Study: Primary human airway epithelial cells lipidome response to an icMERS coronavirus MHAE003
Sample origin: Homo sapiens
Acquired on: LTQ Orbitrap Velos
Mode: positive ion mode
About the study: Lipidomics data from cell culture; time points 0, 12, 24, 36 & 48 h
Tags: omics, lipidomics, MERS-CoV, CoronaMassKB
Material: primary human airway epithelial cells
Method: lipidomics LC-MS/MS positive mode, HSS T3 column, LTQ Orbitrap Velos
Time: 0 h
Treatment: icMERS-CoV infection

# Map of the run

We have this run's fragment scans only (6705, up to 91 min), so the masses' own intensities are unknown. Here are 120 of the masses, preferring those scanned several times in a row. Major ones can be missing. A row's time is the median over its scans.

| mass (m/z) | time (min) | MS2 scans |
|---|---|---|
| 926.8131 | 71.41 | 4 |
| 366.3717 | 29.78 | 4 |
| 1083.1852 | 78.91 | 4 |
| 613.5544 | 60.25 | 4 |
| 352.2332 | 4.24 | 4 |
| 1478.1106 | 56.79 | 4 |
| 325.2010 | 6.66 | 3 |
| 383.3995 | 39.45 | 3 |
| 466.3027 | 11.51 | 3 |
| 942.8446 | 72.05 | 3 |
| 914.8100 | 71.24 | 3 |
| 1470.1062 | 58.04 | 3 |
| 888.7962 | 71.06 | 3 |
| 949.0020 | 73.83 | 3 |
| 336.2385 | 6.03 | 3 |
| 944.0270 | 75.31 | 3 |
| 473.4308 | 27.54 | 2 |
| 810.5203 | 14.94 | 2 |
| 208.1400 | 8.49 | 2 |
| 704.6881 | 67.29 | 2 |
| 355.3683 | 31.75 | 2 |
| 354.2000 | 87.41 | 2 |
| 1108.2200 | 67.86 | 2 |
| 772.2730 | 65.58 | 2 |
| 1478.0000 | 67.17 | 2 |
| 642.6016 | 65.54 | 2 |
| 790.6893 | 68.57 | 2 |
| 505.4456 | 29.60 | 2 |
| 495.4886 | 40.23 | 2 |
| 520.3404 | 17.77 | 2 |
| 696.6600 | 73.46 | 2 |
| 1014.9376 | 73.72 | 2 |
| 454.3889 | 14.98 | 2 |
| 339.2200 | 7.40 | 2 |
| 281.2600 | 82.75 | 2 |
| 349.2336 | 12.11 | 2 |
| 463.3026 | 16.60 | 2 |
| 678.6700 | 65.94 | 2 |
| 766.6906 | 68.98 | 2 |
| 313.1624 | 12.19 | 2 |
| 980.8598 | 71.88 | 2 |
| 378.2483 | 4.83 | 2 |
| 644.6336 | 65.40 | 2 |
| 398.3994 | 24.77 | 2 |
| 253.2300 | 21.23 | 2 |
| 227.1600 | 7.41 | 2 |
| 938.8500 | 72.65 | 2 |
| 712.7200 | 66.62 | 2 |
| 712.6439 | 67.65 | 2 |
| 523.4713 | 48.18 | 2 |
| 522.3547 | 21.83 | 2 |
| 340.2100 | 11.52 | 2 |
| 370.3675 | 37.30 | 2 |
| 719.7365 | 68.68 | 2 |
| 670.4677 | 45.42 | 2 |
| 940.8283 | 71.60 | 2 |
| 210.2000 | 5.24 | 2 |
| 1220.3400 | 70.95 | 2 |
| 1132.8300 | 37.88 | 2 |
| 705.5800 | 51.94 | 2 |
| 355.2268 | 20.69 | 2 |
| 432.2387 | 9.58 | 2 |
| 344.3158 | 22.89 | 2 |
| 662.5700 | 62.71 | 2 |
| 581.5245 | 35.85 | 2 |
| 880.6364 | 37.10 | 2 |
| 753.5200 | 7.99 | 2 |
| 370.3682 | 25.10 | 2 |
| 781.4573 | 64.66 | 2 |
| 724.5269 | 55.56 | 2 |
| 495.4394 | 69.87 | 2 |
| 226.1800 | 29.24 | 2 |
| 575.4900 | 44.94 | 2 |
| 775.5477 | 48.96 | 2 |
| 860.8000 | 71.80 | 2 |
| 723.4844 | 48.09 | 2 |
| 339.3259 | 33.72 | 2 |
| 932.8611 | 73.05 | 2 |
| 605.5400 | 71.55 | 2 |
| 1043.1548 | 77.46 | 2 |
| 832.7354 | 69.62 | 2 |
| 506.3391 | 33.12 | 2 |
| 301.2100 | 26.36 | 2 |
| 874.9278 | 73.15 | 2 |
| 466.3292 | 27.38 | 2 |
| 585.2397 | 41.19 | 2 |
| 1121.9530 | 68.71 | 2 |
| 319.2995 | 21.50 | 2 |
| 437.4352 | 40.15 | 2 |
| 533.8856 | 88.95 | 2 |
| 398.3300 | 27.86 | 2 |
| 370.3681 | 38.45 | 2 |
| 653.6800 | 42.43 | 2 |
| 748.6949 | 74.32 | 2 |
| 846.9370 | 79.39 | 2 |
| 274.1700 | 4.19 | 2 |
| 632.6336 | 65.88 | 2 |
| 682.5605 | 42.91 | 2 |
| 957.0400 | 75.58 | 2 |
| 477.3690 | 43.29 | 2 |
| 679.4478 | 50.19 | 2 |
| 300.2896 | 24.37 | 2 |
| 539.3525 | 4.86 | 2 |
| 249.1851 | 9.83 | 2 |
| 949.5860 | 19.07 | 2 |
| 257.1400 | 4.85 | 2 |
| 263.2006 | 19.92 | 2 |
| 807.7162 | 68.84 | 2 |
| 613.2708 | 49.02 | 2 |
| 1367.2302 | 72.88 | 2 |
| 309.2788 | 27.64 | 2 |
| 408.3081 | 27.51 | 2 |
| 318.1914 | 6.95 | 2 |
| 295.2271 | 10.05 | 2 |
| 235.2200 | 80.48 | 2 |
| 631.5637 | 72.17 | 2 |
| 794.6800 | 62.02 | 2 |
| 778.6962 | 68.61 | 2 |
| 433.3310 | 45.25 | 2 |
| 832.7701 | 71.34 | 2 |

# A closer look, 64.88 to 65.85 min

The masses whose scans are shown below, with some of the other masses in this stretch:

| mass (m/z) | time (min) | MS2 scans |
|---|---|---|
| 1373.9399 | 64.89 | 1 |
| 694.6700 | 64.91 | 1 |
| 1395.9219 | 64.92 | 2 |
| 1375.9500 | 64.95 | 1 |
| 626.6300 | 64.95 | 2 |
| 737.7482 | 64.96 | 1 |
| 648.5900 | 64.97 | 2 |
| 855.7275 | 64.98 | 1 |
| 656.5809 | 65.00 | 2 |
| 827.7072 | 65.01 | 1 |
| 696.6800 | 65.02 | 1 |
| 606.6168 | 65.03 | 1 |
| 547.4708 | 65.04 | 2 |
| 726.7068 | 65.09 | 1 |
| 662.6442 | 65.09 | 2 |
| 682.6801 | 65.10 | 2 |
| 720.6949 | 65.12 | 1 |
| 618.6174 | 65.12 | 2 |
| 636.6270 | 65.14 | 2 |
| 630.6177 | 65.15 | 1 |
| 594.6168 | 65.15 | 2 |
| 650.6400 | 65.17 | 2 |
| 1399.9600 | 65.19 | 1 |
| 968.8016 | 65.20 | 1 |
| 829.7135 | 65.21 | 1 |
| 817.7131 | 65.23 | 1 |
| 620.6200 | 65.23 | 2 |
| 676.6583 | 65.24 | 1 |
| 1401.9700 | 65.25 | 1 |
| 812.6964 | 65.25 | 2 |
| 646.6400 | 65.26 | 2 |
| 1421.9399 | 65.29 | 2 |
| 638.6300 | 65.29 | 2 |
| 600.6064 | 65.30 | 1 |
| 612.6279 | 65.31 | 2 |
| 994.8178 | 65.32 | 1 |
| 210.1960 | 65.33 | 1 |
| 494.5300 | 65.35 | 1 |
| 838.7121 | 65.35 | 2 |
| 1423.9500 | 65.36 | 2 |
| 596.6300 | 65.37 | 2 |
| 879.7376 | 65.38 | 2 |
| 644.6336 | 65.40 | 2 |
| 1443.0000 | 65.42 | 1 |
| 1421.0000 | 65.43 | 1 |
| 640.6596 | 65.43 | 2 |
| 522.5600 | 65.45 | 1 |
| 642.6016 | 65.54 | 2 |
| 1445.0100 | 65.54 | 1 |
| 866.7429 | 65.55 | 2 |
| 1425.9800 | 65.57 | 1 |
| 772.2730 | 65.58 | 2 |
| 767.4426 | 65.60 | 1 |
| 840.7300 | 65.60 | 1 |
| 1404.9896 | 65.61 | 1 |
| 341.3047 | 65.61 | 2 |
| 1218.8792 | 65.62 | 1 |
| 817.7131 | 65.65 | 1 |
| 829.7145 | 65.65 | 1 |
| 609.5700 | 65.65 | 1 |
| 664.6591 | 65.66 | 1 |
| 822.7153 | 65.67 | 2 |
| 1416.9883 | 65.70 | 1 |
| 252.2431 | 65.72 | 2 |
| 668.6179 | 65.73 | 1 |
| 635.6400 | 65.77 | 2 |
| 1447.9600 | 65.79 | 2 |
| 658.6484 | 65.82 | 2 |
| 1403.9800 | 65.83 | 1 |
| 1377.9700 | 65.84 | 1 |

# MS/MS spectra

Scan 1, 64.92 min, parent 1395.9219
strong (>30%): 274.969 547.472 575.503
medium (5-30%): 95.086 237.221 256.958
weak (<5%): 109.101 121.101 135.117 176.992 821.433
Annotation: C75H138NaO17P2+; most likely C75H138O17P2 as [M+Na]+. No structure assigned. Class: Glycerophospholipids.
Peak formulas, by exact mass: m/z 95.086 C7H11+; m/z 121.101 C9H13+; m/z 135.117 C10H15+; m/z 237.221 C16H29O+; m/z 256.958 C3H8NaO8P2+

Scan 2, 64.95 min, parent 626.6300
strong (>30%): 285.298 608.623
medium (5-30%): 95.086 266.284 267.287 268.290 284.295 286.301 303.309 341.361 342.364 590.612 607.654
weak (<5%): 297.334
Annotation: Losses from the precursor: H2O to 608.623. Fragments with one fitting formula: 95.086 C7H11+.

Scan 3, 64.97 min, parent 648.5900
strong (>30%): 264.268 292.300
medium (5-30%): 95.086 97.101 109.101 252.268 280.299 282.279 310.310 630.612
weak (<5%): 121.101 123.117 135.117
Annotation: Probably Cer 41:3;O3, C41H77NO4, as [M+H]+.
Peak formulas, by exact mass: m/z 95.086 C7H11+; m/z 97.101 C7H13+; m/z 109.101 C8H13+; m/z 121.101 C9H13+; m/z 252.268 C17H34N+; m/z 264.268 C18H34N+; m/z 280.299 C19H38N+; m/z 282.279 C18H36NO+; m/z 292.300 C20H38N+; m/z 310.310 C20H40NO+

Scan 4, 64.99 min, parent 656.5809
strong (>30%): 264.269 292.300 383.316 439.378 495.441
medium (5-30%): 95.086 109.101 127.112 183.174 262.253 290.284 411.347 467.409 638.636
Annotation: Best ion formula, uncertain: C39H78NO6+. This spectrum alone may not be enough to confirm it.
Peak formulas, by exact mass: m/z 95.086 C7H11+; m/z 109.101 C8H13+; m/z 127.112 C8H15O+; m/z 183.174 C12H23O+; m/z 262.253 C18H32N+; m/z 264.269 C18H34N+; m/z 290.284 C20H36N+; m/z 292.300 C20H38N+; m/z 383.316 C23H43O4+; m/z 411.347 C25H47O4+; m/z 439.378 C27H51O4+; m/z 467.409 C29H55O4+; m/z 495.441 C31H59O4+

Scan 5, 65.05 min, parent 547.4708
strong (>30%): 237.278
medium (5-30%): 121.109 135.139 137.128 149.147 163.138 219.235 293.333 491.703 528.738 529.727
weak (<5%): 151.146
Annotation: Composition C35H63O4+; not identified further. This scan alone may not settle the call.

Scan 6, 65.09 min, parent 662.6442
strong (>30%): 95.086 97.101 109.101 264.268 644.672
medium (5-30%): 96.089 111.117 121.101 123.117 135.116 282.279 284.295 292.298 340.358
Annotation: Fragments are those of a ceramide. Mass fits Cer 18:1;O2/25:1, C43H83NO3, as [M+H]+. Double-bond positions are not determined.
Peak formulas, by exact mass: m/z 95.086 C7H11+; m/z 97.101 C7H13+; m/z 109.101 C8H13+; m/z 111.117 C8H15+; m/z 121.101 C9H13+; m/z 123.117 C9H15+; m/z 135.116 C10H15+; m/z 264.268 C18H34N+; m/z 282.279 C18H36NO+; m/z 284.295 C18H38NO+; m/z 292.298 C20H38N+; m/z 340.358 C22H46NO+

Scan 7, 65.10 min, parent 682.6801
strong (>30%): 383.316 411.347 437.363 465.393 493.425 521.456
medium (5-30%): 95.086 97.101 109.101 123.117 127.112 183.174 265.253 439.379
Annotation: Fragments with one fitting formula: 123.117 C9H15+, 109.101 C8H13+, 97.101 C7H13+, 95.086 C7H11+.

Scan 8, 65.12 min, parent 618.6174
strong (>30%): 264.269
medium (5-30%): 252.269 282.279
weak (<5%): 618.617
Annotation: Level 3: Cer 18:1;O2/23:0 | C41H81NO3 | [M+H-H2O]+.
Peak formulas, by exact mass: m/z 252.269 C17H34N+; m/z 264.269 C18H34N+; m/z 282.279 C18H36NO+; m/z 618.617 precursor

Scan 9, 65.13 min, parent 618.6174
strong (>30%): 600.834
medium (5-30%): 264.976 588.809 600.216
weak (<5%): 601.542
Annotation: Composition C41H80NO2+; not identified further. This scan alone may not settle the call. Some main peaks are unassigned, so the spectrum may be mixed.

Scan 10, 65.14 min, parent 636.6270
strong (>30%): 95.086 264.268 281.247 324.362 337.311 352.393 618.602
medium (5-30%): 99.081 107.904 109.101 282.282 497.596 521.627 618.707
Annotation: [M+H]+ of Cer 18:1;O2/23:0, C41H81NO3 (rule-based lipid annotation).
Peak formulas, by exact mass: m/z 95.086 C7H11+; m/z 99.081 C6H11O+; m/z 109.101 C8H13+; m/z 264.268 C18H34N+; m/z 281.247 C18H33O2+; m/z 324.362 C22H46N+; m/z 337.311 C22H41O2+; m/z 352.393 C24H50N+

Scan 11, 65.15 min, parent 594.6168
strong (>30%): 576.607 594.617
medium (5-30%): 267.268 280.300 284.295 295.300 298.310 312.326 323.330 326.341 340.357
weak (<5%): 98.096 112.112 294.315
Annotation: C39H80NO2+; most likely C39H79NO2 as [M+H]+. No structure assigned.
Peak formulas, by exact mass: m/z 98.096 C6H12N+; m/z 112.112 C7H14N+; m/z 267.268 C18H35O+; m/z 280.300 C19H38N+; m/z 284.295 C18H38NO+; m/z 294.315 C20H40N+; m/z 295.300 C20H39O+; m/z 298.310 C19H40NO+; m/z 312.326 C20H42NO+; m/z 323.330 C22H43O+; m/z 326.341 C21H44NO+; m/z 340.357 C22H46NO+; m/z 576.607 C39H78NO+; m/z 594.617 precursor

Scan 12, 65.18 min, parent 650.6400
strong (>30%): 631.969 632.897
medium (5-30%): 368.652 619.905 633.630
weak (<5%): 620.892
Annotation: Composition C42H84NO3+; not identified further. This scan alone may not settle the call. Some main peaks are unassigned, so the spectrum may be mixed.

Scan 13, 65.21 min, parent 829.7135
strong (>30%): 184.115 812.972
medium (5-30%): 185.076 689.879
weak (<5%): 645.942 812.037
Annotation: Best ion formula, uncertain: C48H98N2O6P+. Some main peaks are unassigned, so the spectrum may be mixed.

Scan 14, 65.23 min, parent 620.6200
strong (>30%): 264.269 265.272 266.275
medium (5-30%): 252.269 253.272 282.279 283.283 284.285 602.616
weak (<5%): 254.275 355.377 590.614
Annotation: Best ion formula, uncertain: C41H80NO2+. What was isolated is the M+2 isotope of that ion.

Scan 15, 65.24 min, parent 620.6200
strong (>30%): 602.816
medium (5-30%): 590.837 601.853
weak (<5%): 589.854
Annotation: Reads as inorganic or metal-containing ion.

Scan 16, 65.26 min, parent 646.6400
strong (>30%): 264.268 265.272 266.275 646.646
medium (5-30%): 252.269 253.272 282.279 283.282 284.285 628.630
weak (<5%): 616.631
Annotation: Best ion formula, uncertain: C43H82NO2+. What was isolated is the M+2 isotope of that ion.

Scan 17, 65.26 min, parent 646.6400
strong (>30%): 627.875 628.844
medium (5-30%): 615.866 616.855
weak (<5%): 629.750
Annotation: Reads as inorganic or metal-containing ion.

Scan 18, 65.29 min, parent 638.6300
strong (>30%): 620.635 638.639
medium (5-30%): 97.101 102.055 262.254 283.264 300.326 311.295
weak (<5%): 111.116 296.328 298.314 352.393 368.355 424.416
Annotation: Fragments with one fitting formula: 111.116 C8H15+, 102.055 C4H8NO2+, 97.101 C7H13+.

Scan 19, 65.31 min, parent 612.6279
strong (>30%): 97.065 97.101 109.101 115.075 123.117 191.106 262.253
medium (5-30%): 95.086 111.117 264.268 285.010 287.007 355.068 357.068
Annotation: Fragments with one fitting formula: 123.117 C9H15+, 111.117 C8H15+, 109.101 C8H13+, 97.101 C7H13+, 95.086 C7H11+. Formula candidates: C39H82NO3+ 0.28.

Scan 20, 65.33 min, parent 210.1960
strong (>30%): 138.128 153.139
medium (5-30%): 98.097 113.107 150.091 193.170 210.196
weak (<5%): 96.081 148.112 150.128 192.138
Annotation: C12H24N3+; most likely C12H23N3 as [M+H]+. No structure assigned.
Peak formulas, by exact mass: m/z 98.097 C6H12N+; m/z 113.107 C6H13N2+; m/z 138.128 C9H16N+; m/z 153.139 C9H17N2+; m/z 193.170 C12H21N2+; m/z 210.196 precursor

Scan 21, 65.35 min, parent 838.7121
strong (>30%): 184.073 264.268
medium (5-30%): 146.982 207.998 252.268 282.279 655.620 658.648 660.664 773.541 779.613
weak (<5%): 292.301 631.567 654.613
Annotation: Lipid: HexCer 18:1;O2/26:1 (C50H95NO8, [M+H]+).
Peak formulas, by exact mass: m/z 252.268 C17H34N+; m/z 264.268 C18H34N+; m/z 282.279 C18H36NO+; m/z 292.301 C20H38N+; m/z 655.620 C41H83O5+; m/z 658.648 C44H84NO2+; m/z 660.664 C44H86NO2+

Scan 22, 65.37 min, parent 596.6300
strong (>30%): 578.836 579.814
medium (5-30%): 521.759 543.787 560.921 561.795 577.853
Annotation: Reads as inorganic or metal-containing ion. This scan alone may not settle the call.

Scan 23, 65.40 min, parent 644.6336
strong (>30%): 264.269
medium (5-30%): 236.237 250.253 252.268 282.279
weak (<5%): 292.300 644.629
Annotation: ceramide; Cer 18:1;O2/25:1; C43H83NO3; [M+H-H2O]+.
Peak formulas, by exact mass: m/z 236.237 C16H30N+; m/z 250.253 C17H32N+; m/z 252.268 C17H34N+; m/z 264.269 C18H34N+; m/z 282.279 C18H36NO+; m/z 644.629 precursor

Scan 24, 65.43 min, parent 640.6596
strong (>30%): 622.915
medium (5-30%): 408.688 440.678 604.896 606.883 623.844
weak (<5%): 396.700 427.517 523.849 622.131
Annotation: Best ion formula, uncertain: C41H86NO3+. This scan alone may not settle the call. Some main peaks are unassigned, so the spectrum may be mixed.

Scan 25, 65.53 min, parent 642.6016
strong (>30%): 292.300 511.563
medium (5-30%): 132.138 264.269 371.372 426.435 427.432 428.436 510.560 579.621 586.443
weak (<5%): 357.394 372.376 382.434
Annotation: Best ion formula, uncertain: C39H80NO5+.

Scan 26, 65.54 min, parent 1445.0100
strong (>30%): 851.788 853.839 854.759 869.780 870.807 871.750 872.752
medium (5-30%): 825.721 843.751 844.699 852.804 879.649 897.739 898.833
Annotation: Best ion formula, uncertain: C79H148NO17P2+. This scan alone may not settle the call. Some main peaks are unassigned, so the spectrum may be mixed.

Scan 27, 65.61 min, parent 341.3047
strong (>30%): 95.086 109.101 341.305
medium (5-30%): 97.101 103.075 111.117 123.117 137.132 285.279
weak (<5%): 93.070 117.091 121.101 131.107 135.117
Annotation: Composition C21H41O3+; not identified further. Class: Glycerolipids. Possibly formed in the source.
Peak formulas, by exact mass: m/z 95.086 C7H11+; m/z 97.101 C7H13+; m/z 103.075 C5H11O2+; m/z 109.101 C8H13+; m/z 111.117 C8H15+; m/z 117.091 C6H13O2+; m/z 121.101 C9H13+; m/z 123.117 C9H15+; m/z 131.107 C7H15O2+; m/z 135.117 C10H15+; m/z 137.132 C10H17+; m/z 285.279 C18H37O2+; m/z 341.305 precursor

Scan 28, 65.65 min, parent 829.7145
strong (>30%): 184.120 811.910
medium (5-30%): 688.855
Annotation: A weak lead: SM 43:0;O3, C48H99N2O7P, [M+H-H2O]+.

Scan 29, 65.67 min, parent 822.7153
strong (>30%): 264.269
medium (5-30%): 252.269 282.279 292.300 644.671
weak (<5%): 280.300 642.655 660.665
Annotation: A weak lead: HexCer 44:1;O2, C50H97NO8, [M+H-H2O]+.
Peak formulas, by exact mass: m/z 252.269 C17H34N+; m/z 264.269 C18H34N+; m/z 282.279 C18H36NO+; m/z 292.300 C20H38N+; m/z 644.671 C44H86NO+

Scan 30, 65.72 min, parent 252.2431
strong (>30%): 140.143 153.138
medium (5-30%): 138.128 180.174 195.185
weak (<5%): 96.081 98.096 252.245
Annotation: C15H30N3+; most likely C15H29N3 as [M+H]+. No structure assigned.
Peak formulas, by exact mass: m/z 96.081 C6H10N+; m/z 98.096 C6H12N+; m/z 138.128 C9H16N+; m/z 140.143 C9H18N+; m/z 153.138 C9H17N2+; m/z 180.174 C12H22N+; m/z 195.185 C12H23N2+; m/z 252.245 precursor

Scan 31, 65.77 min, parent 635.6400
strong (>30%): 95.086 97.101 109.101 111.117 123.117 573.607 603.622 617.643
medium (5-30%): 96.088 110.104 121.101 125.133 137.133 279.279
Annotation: Fragments with one fitting formula: 137.133 C10H17+, 125.133 C9H17+, 123.117 C9H15+, 111.117 C8H15+, 109.101 C8H13+, 97.101 C7H13+, 95.086 C7H11+.

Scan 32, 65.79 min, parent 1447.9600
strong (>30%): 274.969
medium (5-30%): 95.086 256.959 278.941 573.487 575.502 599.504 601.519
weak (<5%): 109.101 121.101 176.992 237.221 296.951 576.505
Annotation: Best ion formula, uncertain: C79H142NaO17P2+.
Peak formulas, by exact mass: m/z 95.086 C7H11+; m/z 256.959 C3H8NaO8P2+; m/z 278.941 C5H6NaO8P2+

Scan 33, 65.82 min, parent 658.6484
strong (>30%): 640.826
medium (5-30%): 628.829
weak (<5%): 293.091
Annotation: Composition C44H84NO2+; not identified further. This scan alone may not settle the call. Some main peaks are unassigned, so the spectrum may be mixed.

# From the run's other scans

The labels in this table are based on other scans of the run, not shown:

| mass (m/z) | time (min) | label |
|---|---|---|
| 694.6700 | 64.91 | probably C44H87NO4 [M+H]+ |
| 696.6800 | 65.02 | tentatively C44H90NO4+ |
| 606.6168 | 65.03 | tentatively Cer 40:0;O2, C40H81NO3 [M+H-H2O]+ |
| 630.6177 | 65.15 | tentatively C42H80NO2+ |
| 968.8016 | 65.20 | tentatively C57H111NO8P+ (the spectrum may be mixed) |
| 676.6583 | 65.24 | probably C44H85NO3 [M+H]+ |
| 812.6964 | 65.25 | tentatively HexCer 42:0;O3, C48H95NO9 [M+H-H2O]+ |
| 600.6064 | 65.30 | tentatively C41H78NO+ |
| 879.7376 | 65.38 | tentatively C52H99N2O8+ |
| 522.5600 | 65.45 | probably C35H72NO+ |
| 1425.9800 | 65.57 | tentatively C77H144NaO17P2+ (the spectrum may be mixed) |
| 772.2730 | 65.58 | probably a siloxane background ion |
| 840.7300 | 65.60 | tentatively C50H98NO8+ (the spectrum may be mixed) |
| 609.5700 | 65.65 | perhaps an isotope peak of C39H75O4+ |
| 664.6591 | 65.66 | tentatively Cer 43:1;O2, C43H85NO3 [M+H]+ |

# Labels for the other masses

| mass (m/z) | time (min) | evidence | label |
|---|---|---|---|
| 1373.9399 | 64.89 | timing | probably [M+H]+ of the molecule that gives 1395.9219 (C75H138O17P2) |
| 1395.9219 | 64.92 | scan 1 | probably C75H138O17P2 [M+Na]+ |
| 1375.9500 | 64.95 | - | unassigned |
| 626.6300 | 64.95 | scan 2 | unassigned |
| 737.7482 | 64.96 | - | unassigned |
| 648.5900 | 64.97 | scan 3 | likely Cer 41:3;O3, C41H77NO4 [M+H]+ |
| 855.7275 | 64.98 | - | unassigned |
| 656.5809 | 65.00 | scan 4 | tentatively C39H78NO6+ |
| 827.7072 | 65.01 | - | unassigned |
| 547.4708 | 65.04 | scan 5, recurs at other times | probably C35H63O4+ (perhaps background, or a peak's tail) |
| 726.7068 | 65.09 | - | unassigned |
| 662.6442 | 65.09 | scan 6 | Cer 18:1;O2/25:1, C43H83NO3 [M+H]+ |
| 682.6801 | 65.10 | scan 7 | unassigned |
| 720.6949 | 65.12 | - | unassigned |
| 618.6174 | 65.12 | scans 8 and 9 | Cer 18:1;O2/23:0, C41H81NO3 [M+H-H2O]+ |
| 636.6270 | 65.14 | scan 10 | Cer 18:1;O2/23:0, C41H81NO3 [M+H]+ |
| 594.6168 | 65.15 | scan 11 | probably C39H79NO2 [M+H]+ |
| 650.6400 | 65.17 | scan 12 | probably C42H84NO3+ (the spectrum may be mixed) |
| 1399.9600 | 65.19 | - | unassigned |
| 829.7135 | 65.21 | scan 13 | tentatively C48H98N2O6P+ (the spectrum may be mixed) |
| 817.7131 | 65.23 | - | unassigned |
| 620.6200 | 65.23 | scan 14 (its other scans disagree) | perhaps an isotope peak of C41H80NO2+ |
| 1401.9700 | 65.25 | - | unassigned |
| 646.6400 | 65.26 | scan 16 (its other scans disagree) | perhaps an isotope peak of C43H82NO2+ |
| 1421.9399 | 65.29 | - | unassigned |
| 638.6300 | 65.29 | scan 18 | unassigned |
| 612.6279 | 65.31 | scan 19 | unassigned |
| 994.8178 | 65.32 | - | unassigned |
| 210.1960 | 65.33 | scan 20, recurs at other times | probably C12H23N3 [M+H]+ (perhaps background, or a peak's tail) |
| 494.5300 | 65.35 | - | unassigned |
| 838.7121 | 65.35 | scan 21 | HexCer 18:1;O2/26:1, C50H95NO8 [M+H]+ |
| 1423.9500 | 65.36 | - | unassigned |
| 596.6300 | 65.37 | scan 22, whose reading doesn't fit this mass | unassigned |
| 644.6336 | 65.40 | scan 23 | Cer 18:1;O2/25:1, C43H83NO3 [M+H-H2O]+ |
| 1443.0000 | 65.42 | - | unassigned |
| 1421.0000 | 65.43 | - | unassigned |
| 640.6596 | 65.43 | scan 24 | tentatively C41H86NO3+ (the spectrum may be mixed) |
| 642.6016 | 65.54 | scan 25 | tentatively C39H80NO5+ |
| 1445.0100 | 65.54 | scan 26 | tentatively C79H148NO17P2+ (the spectrum may be mixed) |
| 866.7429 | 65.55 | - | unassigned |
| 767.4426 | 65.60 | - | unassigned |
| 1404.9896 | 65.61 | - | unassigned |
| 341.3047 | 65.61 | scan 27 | C21H41O3+ |
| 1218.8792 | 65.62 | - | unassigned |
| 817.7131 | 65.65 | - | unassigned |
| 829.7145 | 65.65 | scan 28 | tentatively SM 43:0;O3, C48H99N2O7P [M+H-H2O]+ |
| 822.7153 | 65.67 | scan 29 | tentatively HexCer 44:1;O2, C50H97NO8 [M+H-H2O]+ |
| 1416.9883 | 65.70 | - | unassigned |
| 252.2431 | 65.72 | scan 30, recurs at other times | probably C15H29N3 [M+H]+ (perhaps background, or a peak's tail) |
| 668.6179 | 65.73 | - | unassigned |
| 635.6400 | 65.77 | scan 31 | unassigned |
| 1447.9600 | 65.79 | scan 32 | tentatively C79H142NaO17P2+ |
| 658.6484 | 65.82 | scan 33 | probably C44H84NO2+ (the spectrum may be mixed) |
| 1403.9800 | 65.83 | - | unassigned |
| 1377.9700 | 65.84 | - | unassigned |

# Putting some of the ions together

- At 64.92 min, 2 masses probably come from one molecule, C75H138O17P2: 1395.9219 [M+Na]+ and 1373.9399 [M+H]+.